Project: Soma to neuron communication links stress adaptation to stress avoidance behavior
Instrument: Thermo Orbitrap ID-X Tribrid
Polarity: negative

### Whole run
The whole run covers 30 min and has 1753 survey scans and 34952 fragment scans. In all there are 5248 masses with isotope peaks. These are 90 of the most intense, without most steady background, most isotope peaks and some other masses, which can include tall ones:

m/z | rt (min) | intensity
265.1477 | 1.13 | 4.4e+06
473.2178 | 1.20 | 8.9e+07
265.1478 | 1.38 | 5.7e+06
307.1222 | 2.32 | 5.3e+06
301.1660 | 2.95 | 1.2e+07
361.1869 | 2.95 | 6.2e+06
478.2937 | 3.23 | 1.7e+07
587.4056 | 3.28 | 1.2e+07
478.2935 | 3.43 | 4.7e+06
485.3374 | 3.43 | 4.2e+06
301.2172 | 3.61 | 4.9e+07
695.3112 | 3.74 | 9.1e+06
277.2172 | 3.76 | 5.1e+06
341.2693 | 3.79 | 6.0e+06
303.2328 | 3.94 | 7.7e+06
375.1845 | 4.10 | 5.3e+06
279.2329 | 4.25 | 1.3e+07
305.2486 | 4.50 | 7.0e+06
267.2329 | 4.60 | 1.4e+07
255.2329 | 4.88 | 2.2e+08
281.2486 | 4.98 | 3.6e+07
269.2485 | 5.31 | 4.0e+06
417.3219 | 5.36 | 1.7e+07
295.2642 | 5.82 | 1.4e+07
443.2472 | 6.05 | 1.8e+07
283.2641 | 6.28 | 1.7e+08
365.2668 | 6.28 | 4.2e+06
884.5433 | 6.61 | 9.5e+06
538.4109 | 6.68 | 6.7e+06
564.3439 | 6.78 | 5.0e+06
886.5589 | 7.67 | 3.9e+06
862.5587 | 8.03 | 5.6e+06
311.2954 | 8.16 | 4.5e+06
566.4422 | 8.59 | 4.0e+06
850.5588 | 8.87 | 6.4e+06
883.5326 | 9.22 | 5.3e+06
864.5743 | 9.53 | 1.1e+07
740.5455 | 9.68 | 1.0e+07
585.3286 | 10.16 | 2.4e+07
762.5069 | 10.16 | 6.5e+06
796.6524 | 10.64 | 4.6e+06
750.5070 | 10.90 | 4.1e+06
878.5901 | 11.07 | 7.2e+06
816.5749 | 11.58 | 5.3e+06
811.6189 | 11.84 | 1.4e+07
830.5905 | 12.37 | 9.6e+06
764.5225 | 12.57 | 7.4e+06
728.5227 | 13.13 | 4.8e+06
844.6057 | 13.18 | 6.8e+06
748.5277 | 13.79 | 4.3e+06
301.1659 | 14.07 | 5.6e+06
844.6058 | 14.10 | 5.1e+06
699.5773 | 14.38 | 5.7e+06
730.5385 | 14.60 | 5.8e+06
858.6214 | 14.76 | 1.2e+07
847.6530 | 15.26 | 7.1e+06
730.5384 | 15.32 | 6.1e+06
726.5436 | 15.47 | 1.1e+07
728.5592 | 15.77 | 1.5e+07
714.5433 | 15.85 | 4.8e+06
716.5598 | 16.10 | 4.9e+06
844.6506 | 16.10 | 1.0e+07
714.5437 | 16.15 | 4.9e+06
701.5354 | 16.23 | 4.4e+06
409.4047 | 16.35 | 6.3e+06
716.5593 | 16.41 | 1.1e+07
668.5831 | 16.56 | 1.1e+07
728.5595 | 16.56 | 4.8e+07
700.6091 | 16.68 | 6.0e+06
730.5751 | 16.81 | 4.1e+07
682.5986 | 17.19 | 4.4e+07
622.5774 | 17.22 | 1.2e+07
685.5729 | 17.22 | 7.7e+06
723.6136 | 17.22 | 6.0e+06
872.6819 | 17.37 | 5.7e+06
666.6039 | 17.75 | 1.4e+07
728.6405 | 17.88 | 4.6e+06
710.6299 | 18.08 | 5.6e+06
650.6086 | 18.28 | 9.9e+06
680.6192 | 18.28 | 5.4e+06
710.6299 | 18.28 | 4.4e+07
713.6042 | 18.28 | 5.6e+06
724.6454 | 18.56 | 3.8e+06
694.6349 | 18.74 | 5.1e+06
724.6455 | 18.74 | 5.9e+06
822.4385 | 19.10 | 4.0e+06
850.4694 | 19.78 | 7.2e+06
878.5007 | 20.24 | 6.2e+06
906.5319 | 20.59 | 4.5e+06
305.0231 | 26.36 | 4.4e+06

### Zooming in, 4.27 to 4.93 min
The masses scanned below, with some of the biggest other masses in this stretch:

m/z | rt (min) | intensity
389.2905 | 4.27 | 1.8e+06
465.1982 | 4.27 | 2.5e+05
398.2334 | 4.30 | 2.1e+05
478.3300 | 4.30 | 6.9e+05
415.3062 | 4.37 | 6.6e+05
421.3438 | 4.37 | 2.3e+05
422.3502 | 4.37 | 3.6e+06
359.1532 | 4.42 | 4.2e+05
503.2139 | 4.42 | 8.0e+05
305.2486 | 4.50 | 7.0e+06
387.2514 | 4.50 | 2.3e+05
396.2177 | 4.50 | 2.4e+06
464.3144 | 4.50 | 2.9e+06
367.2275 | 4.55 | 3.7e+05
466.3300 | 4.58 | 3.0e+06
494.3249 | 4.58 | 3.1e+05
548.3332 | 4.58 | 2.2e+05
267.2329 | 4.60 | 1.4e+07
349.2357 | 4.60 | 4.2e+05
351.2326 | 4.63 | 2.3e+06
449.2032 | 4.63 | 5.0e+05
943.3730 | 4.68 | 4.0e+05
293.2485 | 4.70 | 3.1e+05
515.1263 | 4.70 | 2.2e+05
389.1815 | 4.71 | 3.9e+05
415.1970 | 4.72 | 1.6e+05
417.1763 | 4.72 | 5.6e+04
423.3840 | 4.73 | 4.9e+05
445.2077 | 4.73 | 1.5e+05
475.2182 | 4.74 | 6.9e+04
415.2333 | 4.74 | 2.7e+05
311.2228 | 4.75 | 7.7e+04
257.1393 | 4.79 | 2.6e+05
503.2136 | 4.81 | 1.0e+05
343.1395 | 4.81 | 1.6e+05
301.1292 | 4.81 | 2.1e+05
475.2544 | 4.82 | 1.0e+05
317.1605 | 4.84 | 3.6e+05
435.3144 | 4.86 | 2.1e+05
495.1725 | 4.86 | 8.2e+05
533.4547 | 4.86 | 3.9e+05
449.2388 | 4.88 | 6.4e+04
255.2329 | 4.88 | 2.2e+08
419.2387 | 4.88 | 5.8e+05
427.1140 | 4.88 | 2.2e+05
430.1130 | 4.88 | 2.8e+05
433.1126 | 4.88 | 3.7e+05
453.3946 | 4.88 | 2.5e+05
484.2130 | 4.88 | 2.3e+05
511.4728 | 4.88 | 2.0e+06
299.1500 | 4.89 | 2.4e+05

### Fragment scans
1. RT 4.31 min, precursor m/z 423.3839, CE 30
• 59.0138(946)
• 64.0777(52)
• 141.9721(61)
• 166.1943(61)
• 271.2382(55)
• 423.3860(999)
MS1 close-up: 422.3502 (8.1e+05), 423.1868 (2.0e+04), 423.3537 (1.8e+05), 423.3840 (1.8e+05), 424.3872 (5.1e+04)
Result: Ion formula C27H51O3-; adduct and structure open. Estimated probability 0.90.
Peak assignments:
59.0138 = C2H3O2-
423.3860 = C27H51O3- precursor

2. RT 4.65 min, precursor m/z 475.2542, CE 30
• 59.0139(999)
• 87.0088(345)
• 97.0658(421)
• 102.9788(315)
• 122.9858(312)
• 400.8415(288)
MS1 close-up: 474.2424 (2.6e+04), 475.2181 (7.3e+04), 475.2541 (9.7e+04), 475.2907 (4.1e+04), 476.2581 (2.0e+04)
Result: Ion formula probably C23H39O10-. A better scan would help confirm this. Estimated probability 0.88. The spectrum may be mixed.
Peak assignments:
59.0139 = C2H3O2-
87.0088 = C3H3O3-
97.0658 = C6H9O-

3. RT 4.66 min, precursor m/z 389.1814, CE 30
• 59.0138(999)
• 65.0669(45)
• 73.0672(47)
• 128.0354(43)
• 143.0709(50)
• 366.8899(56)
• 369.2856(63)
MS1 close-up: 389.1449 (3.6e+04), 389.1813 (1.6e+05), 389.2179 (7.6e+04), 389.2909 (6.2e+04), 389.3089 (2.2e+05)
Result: Ion formula probably C18H29O9-. Estimated probability 0.66. The spectrum may be mixed.
Peak assignments:
59.0138 = C2H3O2-
143.0709 = C7H11O3-

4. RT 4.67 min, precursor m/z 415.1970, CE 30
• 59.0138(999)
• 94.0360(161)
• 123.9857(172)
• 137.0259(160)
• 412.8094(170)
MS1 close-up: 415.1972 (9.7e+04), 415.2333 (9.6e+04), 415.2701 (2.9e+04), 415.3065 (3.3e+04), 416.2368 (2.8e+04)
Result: Ion formula C20H31O9-; adduct and structure open. A better scan would help confirm this. Estimated probability 0.94. The spectrum may be mixed.
Peak assignments:
59.0138 = C2H3O2-

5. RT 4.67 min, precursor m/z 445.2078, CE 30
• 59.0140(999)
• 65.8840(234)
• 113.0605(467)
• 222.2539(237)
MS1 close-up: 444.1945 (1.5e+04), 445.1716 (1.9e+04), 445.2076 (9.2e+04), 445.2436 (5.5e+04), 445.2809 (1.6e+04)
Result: Ion formula probably C21H33O10-. A better scan would help confirm this. Estimated probability 0.83. The spectrum may be mixed.
Peak assignments:
59.0140 = C2H3O2-
113.0605 = C6H9O2-

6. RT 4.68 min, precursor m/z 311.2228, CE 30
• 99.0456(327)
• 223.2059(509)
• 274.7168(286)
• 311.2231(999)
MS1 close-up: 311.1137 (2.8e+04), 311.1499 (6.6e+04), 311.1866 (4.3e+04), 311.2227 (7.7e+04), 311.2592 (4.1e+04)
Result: Ion formula probably C18H31O4-. A better scan would help confirm this. Estimated probability 0.80. The spectrum may be mixed.
Candidates for C18H32O4 [M-H]-, with the chance of each:
3-[(1S)-1-acetyloxyhexyl]dec-4-enoic acid, CCCCCC=CC(CC(=O)O)C(CCCCC)OC(C)=O 0.06
3-acetyloxyhexadec-7-enoic acid, CCCCCCCCC=CCCCC(CC(=O)O)OC(C)=O 0.04
something else 0.90
Peak assignments:
99.0456 = C5H7O2-
223.2059 = C15H27O- loss of C3H4O3
311.2231 = C18H31O4- precursor

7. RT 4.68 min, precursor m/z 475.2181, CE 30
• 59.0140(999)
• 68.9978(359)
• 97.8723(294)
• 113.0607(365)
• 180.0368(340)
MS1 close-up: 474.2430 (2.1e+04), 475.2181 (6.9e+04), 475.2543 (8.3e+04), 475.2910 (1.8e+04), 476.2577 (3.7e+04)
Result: Ion formula probably C22H35O11-. A better scan would help confirm this. Estimated probability 0.83. The spectrum may be mixed.
Peak assignments:
59.0140 = C2H3O2-
68.9978 = C3HO2-
113.0607 = C6H9O2-

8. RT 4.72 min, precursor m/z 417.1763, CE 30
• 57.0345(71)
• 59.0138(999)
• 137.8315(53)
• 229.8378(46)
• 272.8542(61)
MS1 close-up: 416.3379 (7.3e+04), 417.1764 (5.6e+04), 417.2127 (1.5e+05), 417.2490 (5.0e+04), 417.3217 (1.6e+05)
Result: Ion formula C19H29O10-; adduct and structure open. Estimated probability 0.98.
Peak assignments:
57.0345 = C3H5O-
59.0138 = C2H3O2-

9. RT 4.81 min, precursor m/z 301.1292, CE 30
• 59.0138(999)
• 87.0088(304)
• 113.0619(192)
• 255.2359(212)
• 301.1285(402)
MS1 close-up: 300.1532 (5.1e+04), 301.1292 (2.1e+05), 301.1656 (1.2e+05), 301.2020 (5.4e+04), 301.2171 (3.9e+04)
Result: Ion formula C14H21O7-; adduct and structure open. Estimated probability 0.91.
Peak assignments:
59.0138 = C2H3O2-
87.0088 = C3H3O3-
301.1285 = C14H21O7- precursor

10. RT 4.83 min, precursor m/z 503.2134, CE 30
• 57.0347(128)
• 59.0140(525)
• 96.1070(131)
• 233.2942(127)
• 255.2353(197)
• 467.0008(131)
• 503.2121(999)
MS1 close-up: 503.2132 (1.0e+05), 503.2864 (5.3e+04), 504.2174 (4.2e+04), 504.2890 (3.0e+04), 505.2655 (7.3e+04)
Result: No formula scored well. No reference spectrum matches.

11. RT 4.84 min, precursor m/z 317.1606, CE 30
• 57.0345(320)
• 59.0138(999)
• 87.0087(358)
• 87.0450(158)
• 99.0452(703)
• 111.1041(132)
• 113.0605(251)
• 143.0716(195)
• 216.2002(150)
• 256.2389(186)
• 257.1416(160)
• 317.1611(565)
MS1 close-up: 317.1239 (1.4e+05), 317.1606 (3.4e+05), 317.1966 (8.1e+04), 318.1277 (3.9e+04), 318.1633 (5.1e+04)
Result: Ion formula C15H25O7-; adduct and structure open. Estimated probability 0.92.
Peak assignments:
57.0345 = C3H5O-
59.0138 = C2H3O2-
87.0087 = C3H3O3-
87.0450 = C4H7O2-
99.0452 = C5H7O2-
113.0605 = C6H9O2-
143.0716 = C7H11O3-
317.1611 = C15H25O7- precursor

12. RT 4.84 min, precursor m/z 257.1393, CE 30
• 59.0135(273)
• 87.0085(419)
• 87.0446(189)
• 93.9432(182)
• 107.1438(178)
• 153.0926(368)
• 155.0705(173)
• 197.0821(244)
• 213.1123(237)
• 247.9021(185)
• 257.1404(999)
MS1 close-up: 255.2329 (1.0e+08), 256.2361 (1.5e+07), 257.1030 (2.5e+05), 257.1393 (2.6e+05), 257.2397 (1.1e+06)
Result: Ion formula probably C13H21O5-. Estimated probability 0.55. The spectrum may be mixed.
Peak assignments:
59.0135 = C2H3O2-
87.0085 = C3H3O3-
87.0446 = C4H7O2-
153.0926 = C9H13O2-
155.0705 = C8H11O3-
197.0821 = C10H13O4- loss of C3H8O
213.1123 = C11H17O4- loss of C2H4O
257.1404 = C13H21O5- precursor

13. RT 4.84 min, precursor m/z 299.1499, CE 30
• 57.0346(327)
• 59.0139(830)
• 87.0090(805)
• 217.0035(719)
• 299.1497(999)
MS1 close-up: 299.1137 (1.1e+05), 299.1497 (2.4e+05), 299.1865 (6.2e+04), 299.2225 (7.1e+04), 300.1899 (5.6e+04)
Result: Ion formula C15H23O6-; adduct and structure open. This ion alone may not settle the call. Estimated probability 0.94.
Peak assignments:
57.0346 = C3H5O-
59.0139 = C2H3O2-
87.0090 = C3H3O3-
299.1497 = C15H23O6- precursor

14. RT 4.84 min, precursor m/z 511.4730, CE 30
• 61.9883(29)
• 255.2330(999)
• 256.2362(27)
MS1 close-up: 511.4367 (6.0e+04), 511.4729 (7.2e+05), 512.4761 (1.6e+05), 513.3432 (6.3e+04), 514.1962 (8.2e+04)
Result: Ion formula C32H63O4-; adduct and structure open. Estimated probability 0.99.
Peak assignments:
255.2330 = C16H31O2-

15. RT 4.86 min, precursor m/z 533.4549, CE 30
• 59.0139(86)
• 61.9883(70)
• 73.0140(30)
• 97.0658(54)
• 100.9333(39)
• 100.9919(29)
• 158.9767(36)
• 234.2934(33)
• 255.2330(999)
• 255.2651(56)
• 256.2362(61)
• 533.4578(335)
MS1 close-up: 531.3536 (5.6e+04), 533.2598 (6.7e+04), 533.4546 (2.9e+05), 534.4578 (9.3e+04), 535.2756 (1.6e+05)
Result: Ion formula C32H62NaO4-; adduct and structure open. This ion alone may not settle the call. Estimated probability 0.97.
Peak assignments:
59.0139 = C2H3O2-
97.0658 = C6H9O-
255.2330 = C16H31O2-
533.4578 = C32H62NaO4- precursor

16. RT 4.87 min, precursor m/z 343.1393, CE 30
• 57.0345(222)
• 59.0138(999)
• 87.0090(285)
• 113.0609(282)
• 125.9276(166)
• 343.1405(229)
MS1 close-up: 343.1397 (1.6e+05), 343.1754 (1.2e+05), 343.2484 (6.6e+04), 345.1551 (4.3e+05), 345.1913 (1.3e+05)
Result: Ion formula C16H23O8-; adduct and structure open. Estimated probability 0.98.
Peak assignments:
57.0345 = C3H5O-
59.0138 = C2H3O2-
87.0090 = C3H3O3-
113.0609 = C6H9O2-
343.1405 = C16H23O8- precursor

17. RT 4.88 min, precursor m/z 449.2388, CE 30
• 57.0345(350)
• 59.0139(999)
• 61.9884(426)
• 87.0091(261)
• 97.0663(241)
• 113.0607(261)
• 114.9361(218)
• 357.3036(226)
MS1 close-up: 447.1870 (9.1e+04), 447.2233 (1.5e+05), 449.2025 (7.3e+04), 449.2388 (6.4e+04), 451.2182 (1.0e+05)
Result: Ion formula C21H37O10-; adduct and structure open. This ion alone may not settle the call. Estimated probability 0.95.
Peak assignments:
57.0345 = C3H5O-
59.0139 = C2H3O2-
87.0091 = C3H3O3-
97.0663 = C6H9O-
113.0607 = C6H9O2-

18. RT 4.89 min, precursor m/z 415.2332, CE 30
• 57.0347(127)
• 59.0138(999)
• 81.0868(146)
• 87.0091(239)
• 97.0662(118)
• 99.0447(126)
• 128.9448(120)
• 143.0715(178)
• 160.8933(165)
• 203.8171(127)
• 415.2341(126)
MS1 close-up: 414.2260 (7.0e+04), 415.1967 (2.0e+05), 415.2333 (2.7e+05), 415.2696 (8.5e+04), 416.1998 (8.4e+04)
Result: Ion formula C21H35O8-; adduct and structure open. Estimated probability 0.98.
Peak assignments:
57.0347 = C3H5O-
59.0138 = C2H3O2-
87.0091 = C3H3O3-
97.0662 = C6H9O-
99.0447 = C5H7O2-
143.0715 = C7H11O3-
415.2341 = C21H35O8- precursor

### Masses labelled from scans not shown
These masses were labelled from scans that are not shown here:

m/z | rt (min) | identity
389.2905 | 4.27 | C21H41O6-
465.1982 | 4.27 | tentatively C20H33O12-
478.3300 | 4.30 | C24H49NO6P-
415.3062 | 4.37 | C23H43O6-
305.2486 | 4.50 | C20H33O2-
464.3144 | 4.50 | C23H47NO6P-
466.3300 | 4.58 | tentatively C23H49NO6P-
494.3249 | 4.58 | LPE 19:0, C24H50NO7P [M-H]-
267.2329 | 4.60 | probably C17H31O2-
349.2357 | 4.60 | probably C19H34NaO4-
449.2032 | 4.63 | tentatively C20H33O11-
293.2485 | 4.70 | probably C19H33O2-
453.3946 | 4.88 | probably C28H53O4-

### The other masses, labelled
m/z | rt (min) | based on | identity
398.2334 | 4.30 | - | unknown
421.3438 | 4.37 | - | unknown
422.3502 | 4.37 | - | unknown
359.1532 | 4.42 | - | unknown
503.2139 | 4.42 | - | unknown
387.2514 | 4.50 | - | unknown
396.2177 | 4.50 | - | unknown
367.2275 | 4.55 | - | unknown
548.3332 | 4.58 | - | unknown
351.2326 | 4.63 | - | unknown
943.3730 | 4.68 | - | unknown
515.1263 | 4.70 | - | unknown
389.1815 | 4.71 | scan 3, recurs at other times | tentatively C18H29O9- (the spectrum may be mixed) (perhaps background, or a peak's tail)
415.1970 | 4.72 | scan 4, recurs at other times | probably C20H31O9- (the spectrum may be mixed) (perhaps background, or a peak's tail)
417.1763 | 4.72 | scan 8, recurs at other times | C19H29O10- (perhaps background, or a peak's tail)
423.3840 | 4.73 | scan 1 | C27H51O3-
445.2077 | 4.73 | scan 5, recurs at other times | tentatively C21H33O10- (the spectrum may be mixed) (perhaps background, or a peak's tail)
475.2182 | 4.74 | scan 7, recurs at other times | tentatively C22H35O11- (the spectrum may be mixed) (perhaps background, or a peak's tail)
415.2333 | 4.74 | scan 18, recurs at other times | C21H35O8- (perhaps background, or a peak's tail)
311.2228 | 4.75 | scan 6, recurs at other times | tentatively C18H31O4- (the spectrum may be mixed) (perhaps background, or a peak's tail)
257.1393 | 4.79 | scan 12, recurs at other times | tentatively C13H21O5- (the spectrum may be mixed) (perhaps background, or a peak's tail)
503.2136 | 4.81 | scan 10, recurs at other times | unknown (perhaps background, or a peak's tail)
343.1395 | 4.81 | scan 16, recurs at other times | C16H23O8- (perhaps background, or a peak's tail)
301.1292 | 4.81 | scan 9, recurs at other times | C14H21O7- (perhaps background, or a peak's tail)
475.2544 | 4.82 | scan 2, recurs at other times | tentatively C23H39O10- (the spectrum may be mixed) (perhaps background, or a peak's tail)
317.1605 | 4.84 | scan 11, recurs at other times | C15H25O7- (perhaps background, or a peak's tail)
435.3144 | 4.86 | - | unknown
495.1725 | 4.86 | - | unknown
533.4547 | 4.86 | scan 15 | probably C32H62NaO4-
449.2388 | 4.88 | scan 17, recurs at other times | probably C21H37O10- (perhaps background, or a peak's tail)
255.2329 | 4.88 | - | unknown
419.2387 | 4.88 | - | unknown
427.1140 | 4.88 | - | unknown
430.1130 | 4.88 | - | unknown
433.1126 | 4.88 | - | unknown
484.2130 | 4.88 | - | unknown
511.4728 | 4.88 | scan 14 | C32H63O4-
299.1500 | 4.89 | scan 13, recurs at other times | probably C15H23O6- (perhaps background, or a peak's tail)